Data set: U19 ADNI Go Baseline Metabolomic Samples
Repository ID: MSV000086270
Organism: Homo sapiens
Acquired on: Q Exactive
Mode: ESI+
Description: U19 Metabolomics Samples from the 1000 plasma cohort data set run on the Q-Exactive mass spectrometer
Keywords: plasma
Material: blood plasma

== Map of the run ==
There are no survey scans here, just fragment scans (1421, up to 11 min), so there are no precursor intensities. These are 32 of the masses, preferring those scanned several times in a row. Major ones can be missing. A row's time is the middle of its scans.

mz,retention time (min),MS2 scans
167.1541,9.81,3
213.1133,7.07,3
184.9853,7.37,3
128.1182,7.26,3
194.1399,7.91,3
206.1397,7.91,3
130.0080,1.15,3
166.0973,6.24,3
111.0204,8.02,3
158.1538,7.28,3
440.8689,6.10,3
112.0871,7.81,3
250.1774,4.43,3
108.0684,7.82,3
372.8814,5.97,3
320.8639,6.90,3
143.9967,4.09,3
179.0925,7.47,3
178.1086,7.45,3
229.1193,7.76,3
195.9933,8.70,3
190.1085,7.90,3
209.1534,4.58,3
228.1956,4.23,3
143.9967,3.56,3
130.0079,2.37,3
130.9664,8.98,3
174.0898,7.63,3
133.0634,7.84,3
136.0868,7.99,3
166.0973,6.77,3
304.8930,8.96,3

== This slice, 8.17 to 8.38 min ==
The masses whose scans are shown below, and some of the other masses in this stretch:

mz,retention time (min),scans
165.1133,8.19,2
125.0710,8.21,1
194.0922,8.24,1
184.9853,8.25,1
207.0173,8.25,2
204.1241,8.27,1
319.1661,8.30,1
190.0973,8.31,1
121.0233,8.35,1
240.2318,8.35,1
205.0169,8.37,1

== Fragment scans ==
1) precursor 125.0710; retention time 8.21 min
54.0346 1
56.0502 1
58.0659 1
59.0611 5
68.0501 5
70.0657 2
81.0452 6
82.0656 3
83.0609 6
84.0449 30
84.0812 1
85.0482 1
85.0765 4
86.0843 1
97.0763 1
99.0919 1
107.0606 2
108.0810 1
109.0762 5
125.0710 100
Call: Composition C6H9N2O+; not identified further. (p = 1.00).
Annotated peaks: 56.0502 C3H6N+ (loss of C3H3NO) | 58.0659 C3H8N+ (loss of C3HNO) | 59.0611 C2H7N2+ (loss of C4H2O) | 68.0501 C4H6N+ (loss of C2H3NO) | 70.0657 C4H8N+ (loss of C2HNO) | 81.0452 C4H5N2+ (loss of C2H4O) | 82.0656 C5H8N+ (loss of HNCO) | 83.0609 C4H7N2+ (loss of C2H2O) | 84.0449 C4H6NO+ (loss of C2H3N) | 107.0606 C6H7N2+ (loss of H2O) | 125.0710 C6H9N2O+ precursor

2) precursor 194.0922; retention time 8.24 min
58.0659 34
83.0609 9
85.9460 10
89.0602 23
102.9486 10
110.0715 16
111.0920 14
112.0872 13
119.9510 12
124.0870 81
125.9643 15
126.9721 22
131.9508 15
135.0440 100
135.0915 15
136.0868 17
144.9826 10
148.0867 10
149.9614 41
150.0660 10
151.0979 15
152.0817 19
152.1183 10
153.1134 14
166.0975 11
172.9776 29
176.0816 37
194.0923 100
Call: Composition C9H12N3O2+; not identified further. (p = 0.92).
Annotated peaks: 58.0659 C3H8N+ | 83.0609 C4H7N2+ | 110.0715 C5H8N3+ (loss of C4H4O2) | 111.0920 C6H11N2+ (loss of C3HNO2) | 112.0872 C5H10N3+ (loss of C4H2O2) | 124.0870 C6H10N3+ (loss of C3H2O2) | 135.0440 C8H7O2+ (loss of CH5N3) | 135.0915 C8H11N2+ (loss of CHNO2) | 136.0868 C7H10N3+ (loss of C2H2O2) | 148.0867 C8H10N3+ (loss of CH2O2) | 150.0660 C7H8N3O+ (loss of C2H4O) | 152.0817 C7H10N3O+ (loss of C2H2O) | 166.0975 C8H12N3O+ (loss of CO) | 176.0816 C9H10N3O+ (loss of H2O) | 194.0923 C9H12N3O2+ precursor

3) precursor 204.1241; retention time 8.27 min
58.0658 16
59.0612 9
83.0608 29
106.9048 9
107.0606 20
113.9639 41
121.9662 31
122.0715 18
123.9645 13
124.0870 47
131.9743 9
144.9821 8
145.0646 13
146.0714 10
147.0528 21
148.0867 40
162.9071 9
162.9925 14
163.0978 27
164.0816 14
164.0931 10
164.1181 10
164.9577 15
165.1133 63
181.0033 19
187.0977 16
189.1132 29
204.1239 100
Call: Composition C10H14N5+; not identified further. This ion alone may not settle the call. (p = 0.95).
Annotated peaks: 58.0658 C3H8N+ | 59.0612 C2H7N2+ | 83.0608 C4H7N2+ | 107.0606 C6H7N2+ (loss of C4H7N3) | 122.0715 C6H8N3+ (loss of C4H6N2) | 124.0870 C6H10N3+ (loss of C4H4N2) | 146.0714 C8H8N3+ (loss of C2H6N2) | 148.0867 C8H10N3+ (loss of C2H4N2) | 163.0978 C8H11N4+ (loss of C2H3N) | 164.0931 C7H10N5+ (loss of C3H4) | 164.1181 C9H14N3+ (loss of CN2) | 165.1133 C8H13N4+ (loss of C2HN) | 187.0977 C10H11N4+ (loss of NH3) | 204.1239 C10H14N5+ precursor

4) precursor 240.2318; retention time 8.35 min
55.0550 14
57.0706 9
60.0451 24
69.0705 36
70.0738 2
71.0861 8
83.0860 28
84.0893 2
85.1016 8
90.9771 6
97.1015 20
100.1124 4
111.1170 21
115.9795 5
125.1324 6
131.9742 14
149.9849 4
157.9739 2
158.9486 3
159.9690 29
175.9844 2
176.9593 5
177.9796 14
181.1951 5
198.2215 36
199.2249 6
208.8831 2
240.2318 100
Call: Composition C15H30NO+; not identified further. (p = 0.97).
Annotated peaks: 55.0550 C4H7+ | 57.0706 C4H9+ | 60.0451 C2H6NO+ | 69.0705 C5H9+ | 71.0861 C5H11+ | 83.0860 C6H11+ | 85.1016 C6H13+ | 97.1015 C7H13+ | 100.1124 C6H14N+ | 111.1170 C8H15+ | 125.1324 C9H17+ | 181.1951 C13H25+ (loss of C2H5NO) | 198.2215 C13H28N+ (loss of C2H2O) | 240.2318 C15H30NO+ precursor

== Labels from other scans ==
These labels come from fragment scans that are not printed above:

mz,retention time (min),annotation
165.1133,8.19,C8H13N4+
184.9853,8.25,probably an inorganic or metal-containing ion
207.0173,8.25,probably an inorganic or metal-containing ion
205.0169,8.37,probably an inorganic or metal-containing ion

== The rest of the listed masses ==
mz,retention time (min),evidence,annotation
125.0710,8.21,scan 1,C6H9N2O+
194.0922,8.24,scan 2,C9H12N3O2+
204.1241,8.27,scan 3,probably C10H14N5+
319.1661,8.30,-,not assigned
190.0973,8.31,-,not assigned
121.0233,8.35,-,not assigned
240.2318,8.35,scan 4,C15H30NO+